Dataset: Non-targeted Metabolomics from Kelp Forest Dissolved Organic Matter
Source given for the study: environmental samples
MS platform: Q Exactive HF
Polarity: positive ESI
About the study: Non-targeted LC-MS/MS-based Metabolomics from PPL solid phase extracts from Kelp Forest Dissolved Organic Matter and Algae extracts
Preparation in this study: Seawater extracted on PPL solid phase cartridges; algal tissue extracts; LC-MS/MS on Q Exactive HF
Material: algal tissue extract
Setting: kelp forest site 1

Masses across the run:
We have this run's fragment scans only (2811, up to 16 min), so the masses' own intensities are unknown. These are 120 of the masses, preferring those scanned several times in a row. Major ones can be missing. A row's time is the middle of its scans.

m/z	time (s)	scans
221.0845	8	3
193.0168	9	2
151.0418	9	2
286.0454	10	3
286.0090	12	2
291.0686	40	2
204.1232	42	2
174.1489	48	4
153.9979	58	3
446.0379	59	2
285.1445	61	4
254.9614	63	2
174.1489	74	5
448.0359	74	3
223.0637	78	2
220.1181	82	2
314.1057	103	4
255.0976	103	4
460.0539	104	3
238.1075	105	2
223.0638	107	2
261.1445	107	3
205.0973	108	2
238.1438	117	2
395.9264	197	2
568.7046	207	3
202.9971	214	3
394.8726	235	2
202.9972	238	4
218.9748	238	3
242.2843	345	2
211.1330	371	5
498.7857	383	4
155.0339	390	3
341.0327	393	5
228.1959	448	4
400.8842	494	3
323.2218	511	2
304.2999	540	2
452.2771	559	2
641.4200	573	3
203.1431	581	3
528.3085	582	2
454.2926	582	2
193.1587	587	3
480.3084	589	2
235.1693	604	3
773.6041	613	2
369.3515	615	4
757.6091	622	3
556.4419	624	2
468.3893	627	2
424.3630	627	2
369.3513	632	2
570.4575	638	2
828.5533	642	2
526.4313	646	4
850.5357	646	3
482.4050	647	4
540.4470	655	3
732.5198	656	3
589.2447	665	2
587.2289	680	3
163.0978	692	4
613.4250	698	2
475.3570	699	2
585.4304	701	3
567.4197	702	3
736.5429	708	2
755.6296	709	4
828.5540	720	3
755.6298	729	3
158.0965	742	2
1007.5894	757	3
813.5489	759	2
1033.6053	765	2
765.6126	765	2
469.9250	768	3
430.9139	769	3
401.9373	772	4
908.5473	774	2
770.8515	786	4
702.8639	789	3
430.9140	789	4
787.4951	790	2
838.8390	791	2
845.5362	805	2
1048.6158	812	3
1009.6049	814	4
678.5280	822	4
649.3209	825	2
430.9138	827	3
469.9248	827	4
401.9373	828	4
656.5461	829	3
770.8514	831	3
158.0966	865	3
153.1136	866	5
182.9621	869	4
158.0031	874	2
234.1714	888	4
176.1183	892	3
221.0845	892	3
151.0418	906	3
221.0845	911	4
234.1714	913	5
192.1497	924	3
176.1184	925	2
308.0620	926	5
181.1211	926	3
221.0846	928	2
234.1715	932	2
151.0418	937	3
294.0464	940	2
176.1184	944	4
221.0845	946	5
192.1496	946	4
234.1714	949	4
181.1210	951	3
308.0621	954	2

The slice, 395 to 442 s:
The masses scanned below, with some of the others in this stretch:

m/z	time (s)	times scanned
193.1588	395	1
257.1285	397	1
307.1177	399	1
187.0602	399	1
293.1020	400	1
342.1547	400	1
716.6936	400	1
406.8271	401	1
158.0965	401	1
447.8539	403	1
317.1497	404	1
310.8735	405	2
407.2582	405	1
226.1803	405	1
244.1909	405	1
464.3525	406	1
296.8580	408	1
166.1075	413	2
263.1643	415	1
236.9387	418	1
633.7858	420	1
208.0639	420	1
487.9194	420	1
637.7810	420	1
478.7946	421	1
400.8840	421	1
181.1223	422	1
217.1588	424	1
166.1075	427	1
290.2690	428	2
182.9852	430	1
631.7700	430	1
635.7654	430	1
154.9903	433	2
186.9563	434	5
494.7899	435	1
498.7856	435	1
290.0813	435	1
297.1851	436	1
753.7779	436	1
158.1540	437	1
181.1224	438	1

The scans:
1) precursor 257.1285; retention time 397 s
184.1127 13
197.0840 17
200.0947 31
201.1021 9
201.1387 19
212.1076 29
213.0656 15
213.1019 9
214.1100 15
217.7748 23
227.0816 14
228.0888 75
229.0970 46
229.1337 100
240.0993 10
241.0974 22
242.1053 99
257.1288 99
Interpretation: Fragment formulas: 229.1337 C14H17N2O+, 229.0970 C13H13N2O2+, 212.1076 C14H14NO+. Ion formula C15H17N2O2+; adduct and structure open. (p = 1.00)

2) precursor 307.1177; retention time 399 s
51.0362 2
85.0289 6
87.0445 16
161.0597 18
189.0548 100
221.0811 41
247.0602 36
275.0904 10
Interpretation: Assigned product ions: 247.0602 C13H11O5+, 221.0811 C12H13O4+, 189.0548 C11H9O3+, 161.0597 C10H9O2+. Ion C16H19O6+, likely [M+H]+ of C16H18O6; structure open. (p = 0.92)

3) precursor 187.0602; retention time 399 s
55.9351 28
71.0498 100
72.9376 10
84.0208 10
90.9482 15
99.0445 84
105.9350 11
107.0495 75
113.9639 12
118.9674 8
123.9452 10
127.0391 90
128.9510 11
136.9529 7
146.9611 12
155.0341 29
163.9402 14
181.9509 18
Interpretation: Precursor loses CH4O to 155.0341, C2H4O2 to 127.0391. Peaks explained: 127.0391 C6H7O3+, 71.0498 C4H7O+. Ion C8H11O5+, likely [M+H]+ of C8H10O5; structure open. (p = 0.83).
Chance of each structure for C8H10O5 [M+H]+: COC1=CC(=O)C(OC)(OC)C1=O (in silico), p=0.07 | methyl 4-methoxy-2-methyl-5-oxo-2H-furan-3-carboxylate, COC(=O)C1=C(OC)C(=O)OC1C, p=0.03 | other, p=0.90

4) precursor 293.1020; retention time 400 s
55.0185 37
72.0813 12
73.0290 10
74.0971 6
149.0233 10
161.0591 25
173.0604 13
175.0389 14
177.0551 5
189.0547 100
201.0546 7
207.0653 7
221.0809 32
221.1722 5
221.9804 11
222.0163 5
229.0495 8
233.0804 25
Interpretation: Fragments: 189.0547 C11H9O3+, 55.0185 C3H3O+. Ion formula C15H17O6+; adduct and structure open. (p = 0.98)

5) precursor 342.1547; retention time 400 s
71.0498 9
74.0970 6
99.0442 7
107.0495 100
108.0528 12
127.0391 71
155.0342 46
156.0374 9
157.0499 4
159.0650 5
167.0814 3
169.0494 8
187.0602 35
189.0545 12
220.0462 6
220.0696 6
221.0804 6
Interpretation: Fragment formulas: 155.0342 C7H7O4+, 127.0391 C6H7O3+, 107.0495 C7H7O+. Ion C16H24NO7+, likely [M+NH4]+ of C16H20O7; structure open. (p = 0.99)

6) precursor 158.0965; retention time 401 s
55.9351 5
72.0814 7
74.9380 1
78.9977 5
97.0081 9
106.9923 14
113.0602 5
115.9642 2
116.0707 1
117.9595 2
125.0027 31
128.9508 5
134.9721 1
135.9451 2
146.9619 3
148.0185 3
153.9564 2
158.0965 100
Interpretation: Ion formula C11H12N+; adduct and structure open. This ion alone may not settle the call.

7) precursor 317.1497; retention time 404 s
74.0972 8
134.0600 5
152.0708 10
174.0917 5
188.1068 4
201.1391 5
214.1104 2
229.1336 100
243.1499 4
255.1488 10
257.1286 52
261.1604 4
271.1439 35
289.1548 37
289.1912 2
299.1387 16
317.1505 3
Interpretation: Fragments: 289.1548 C16H21N2O3+, 271.1439 C16H19N2O2+, 257.1286 C15H17N2O2+, 229.1336 C14H17N2O+. Ion C17H21N2O4+, likely [M+H]+ of C17H20N2O4; structure open. (p = 0.86). Likely class: Tetrapyrroles and derivatives.
Chance of each structure for C17H20N2O4 [M+H]+: CCC1=C(C)C(=O)NC1=Cc1[nH]c(C=O)c(CCC(=O)O)c1C (in silico), p=0.11 | CCC1=C(C)C(=Cc2[nH]c(C=O)c(CCC(=O)O)c2C)NC1=O (in silico), p=0.05 | other, p=0.84

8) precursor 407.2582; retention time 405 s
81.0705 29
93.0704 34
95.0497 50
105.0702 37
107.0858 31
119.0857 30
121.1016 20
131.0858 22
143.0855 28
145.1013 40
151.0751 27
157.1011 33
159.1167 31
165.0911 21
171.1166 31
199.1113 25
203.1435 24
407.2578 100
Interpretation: Fragments: 145.1013 C11H13+, 95.0497 C6H7O+. Best ion formula, uncertain: C27H35O3+. (p = 0.84)

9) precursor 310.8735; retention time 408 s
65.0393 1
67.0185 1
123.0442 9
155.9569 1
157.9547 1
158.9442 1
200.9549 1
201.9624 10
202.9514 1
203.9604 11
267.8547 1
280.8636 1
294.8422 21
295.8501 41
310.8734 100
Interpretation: Reads as inorganic or metal-containing ion. (p = 0.80)

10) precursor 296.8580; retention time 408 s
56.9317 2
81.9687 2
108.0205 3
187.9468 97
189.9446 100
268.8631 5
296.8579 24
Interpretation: Reads as inorganic or metal-containing ion. (p = 0.65)

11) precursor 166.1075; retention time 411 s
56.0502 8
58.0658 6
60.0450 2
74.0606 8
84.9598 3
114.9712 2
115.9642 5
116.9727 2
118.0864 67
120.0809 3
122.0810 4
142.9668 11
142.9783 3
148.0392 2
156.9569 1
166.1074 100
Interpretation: Assigned product ions: 118.0864 C5H12NO2+, 74.0606 C3H8NO+. Ion formula C6H16NO4+; adduct and structure open. (p = 0.93).
Chance of each structure for C6H15NO4 [M+H]+: 2-hydroxy-N,N-bis(2-hydroxyethyl)ethanamine oxide, [O-][N+](CCO)(CCO)CCO, p=0.48 | other, p=0.52

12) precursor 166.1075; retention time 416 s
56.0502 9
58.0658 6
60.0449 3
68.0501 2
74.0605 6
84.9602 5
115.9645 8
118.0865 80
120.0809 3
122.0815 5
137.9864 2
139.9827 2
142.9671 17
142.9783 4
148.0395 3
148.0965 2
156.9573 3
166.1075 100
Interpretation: Assigned product ions: 118.0865 C5H12NO2+, 74.0605 C3H8NO+, 56.0502 C3H6N+. Ion formula C6H16NO4+; adduct and structure open. (p = 0.93).
Chance of each structure for C6H15NO4 [M+H]+: 2-hydroxy-N,N-bis(2-hydroxyethyl)ethanamine oxide, [O-][N+](CCO)(CCO)CCO, p=0.48 | other, p=0.52

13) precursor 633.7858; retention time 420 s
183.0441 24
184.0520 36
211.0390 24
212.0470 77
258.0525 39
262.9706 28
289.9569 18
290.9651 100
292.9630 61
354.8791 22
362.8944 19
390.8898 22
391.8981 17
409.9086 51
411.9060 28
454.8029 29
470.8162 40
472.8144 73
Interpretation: Reads as inorganic or metal-containing ion. (p = 0.65)

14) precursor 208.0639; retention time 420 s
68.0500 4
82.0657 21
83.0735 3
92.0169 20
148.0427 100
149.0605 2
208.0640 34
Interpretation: Assigned product ions: 148.0427 C5H10NO2S+, 92.0169 C2H6NOS+, 82.0657 C5H8N+, 68.0500 C4H6N+. Ion formula C7H14NO4S+; adduct and structure open. (p = 0.99)

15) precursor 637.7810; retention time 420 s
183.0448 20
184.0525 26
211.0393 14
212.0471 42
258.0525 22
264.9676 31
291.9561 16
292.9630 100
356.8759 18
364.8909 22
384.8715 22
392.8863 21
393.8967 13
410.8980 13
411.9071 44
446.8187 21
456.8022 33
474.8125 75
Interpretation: Reads as inorganic or metal-containing ion. (p = 0.65)

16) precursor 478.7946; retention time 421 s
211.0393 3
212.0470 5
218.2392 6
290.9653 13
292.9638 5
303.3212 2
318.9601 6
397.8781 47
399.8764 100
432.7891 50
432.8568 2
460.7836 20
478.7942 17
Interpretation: Reads as inorganic or metal-containing ion. (p = 0.80)

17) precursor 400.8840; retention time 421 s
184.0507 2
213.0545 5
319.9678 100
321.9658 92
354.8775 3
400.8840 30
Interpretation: Reads as inorganic or metal-containing ion. (p = 0.80)

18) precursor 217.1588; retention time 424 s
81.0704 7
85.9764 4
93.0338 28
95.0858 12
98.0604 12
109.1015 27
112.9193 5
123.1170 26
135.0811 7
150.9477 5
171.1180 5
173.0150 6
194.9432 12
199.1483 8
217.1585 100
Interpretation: Peaks explained: 123.1170 C9H15+, 109.1015 C8H13+, 95.0858 C7H11+, 93.0338 C6H5O+. Ion formula C15H21O+; adduct and structure open. (p = 0.99)

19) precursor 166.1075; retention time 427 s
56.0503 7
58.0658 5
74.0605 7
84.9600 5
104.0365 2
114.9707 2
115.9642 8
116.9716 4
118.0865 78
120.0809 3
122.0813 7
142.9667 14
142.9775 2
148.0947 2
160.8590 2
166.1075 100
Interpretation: Assigned ions: 122.0813 C4H12NO3+, 118.0865 C5H12NO2+, 74.0605 C3H8NO+, 58.0658 C3H8N+, 56.0503 C3H6N+. Ion formula C6H16NO4+; adduct and structure open. (p = 0.93).
Chance of each structure for C6H15NO4 [M+H]+: 2-hydroxy-N,N-bis(2-hydroxyethyl)ethanamine oxide, [O-][N+](CCO)(CCO)CCO, p=0.48 | other, p=0.52

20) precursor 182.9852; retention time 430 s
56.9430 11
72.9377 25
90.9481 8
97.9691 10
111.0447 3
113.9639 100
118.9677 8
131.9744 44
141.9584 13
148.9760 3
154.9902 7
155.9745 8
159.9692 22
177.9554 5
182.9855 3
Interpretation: Reads as inorganic or metal-containing ion. (p = 0.80)

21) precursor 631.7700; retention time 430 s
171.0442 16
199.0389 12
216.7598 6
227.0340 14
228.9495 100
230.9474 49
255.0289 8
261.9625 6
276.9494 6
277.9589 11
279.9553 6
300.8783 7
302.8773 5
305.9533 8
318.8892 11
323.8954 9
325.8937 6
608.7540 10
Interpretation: Reads as inorganic or metal-containing ion. (p = 0.65)

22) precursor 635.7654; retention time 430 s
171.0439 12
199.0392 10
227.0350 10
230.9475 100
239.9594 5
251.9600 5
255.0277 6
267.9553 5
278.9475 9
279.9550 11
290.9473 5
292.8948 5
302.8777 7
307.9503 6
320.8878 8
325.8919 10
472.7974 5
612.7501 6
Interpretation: Reads as inorganic or metal-containing ion. (p = 0.65)

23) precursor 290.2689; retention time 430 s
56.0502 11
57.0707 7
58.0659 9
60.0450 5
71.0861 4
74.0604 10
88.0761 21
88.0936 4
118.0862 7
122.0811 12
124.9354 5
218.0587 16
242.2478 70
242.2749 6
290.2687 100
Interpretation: Peaks explained: 242.2478 C15H32NO+, 122.0811 C4H12NO3+, 88.0761 C4H10NO+. Ion C16H36NO3+, likely [M+H]+ of C16H35NO3; structure open. (p = 0.88).
Chance of each structure for C16H35NO3 [M+H]+: N,N-bis(2-hydroxyethyl)dodecan-1-amine oxide, CCCCCCCCCCCC[N+]([O-])(CCO)CCO, p=0.49 | other, p=0.51

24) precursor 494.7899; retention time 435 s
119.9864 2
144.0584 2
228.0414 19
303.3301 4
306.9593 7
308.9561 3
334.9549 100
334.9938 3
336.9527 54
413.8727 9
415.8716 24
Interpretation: Reads as inorganic or metal-containing ion. (p = 0.80)

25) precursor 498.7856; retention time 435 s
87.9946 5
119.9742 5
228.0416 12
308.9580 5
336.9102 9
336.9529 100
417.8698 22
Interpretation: Reads as inorganic or metal-containing ion. (p = 0.80)

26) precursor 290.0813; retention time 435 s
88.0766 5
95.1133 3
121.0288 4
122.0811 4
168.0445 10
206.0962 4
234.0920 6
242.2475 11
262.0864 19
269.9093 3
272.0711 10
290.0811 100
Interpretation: Ion C18H12NO3+, likely [M+H]+ of C18H11NO3; structure open. (p = 0.94)

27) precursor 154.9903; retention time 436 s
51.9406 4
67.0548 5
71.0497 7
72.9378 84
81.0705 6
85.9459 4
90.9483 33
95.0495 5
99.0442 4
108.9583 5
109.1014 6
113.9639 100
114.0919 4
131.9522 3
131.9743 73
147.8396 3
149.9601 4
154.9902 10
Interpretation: Reads as inorganic or metal-containing ion. (p = 0.80)

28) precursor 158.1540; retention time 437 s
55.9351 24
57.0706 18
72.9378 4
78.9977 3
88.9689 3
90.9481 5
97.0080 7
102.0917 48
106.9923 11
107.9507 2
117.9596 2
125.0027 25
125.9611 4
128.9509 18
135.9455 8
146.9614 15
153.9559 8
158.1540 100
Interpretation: Precursor loses C4H8 to 102.0917. Fragment formulas: 102.0917 C5H12NO+, 57.0706 C4H9+. Ion C9H20NO+, likely [M+H]+ of C9H19NO; structure open.

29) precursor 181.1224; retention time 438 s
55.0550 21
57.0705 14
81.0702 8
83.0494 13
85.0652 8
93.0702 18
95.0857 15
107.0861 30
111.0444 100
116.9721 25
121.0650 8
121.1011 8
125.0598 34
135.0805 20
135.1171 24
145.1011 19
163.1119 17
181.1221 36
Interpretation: Assigned product ions: 125.0598 C7H9O2+, 111.0444 C6H7O2+. Ion C11H17O2+, likely [M+H]+ of C11H16O2; structure open. (p = 0.85)

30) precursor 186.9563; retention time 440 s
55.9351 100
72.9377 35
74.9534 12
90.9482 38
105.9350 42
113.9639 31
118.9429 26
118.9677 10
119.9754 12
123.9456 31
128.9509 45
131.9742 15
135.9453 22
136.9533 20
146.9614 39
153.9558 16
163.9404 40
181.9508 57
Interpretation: Reads as inorganic or metal-containing ion. (p = 0.80)

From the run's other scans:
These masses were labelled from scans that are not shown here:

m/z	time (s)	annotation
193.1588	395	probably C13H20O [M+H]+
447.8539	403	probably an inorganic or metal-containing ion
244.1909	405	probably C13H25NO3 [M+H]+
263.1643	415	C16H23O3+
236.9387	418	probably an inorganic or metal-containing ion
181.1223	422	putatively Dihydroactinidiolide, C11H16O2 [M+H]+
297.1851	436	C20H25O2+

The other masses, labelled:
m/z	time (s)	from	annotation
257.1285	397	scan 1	C15H17N2O2+
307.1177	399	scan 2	probably C16H18O6 [M+H]+
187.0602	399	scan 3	probably C8H10O5 [M+H]+
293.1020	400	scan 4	C15H17O6+
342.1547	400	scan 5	probably C16H20O7 [M+NH4]+
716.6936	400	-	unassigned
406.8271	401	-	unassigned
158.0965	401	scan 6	probably C11H12N+
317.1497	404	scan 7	probably C17H20N2O4 [M+H]+
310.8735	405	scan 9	probably an inorganic or metal-containing ion
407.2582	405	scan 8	tentatively C27H35O3+
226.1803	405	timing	probably [M+H-H2O]+ of the molecule that gives 244.1909 (C13H25NO3)
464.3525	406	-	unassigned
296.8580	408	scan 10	probably an inorganic or metal-containing ion
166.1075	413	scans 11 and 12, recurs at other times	C6H16NO4+ (perhaps background, or a peak's tail)
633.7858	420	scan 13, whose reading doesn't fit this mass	unassigned
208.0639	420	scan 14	C7H14NO4S+
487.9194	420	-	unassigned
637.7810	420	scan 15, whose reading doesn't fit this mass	unassigned
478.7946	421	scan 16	probably an inorganic or metal-containing ion
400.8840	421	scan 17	probably an inorganic or metal-containing ion
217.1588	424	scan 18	C15H21O+
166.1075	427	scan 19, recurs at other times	C6H16NO4+ (perhaps background, or a peak's tail)
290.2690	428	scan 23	probably C16H35NO3 [M+H]+
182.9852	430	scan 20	probably an inorganic or metal-containing ion
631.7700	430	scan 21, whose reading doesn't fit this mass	unassigned
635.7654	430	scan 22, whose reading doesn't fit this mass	unassigned
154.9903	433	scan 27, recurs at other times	probably an inorganic or metal-containing ion (perhaps background, or a peak's tail)
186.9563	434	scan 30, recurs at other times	probably an inorganic or metal-containing ion (perhaps background, or a peak's tail)
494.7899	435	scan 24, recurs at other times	probably an inorganic or metal-containing ion (perhaps background, or a peak's tail)
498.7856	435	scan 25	probably an inorganic or metal-containing ion
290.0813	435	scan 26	probably C18H11NO3 [M+H]+
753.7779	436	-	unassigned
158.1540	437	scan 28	probably C9H19NO [M+H]+
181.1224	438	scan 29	probably C11H16O2 [M+H]+

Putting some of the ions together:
- At 405 s, 2 masses probably come from one molecule, C13H25NO3: 244.1909 [M+H]+ and 226.1803 [M+H-H2O]+.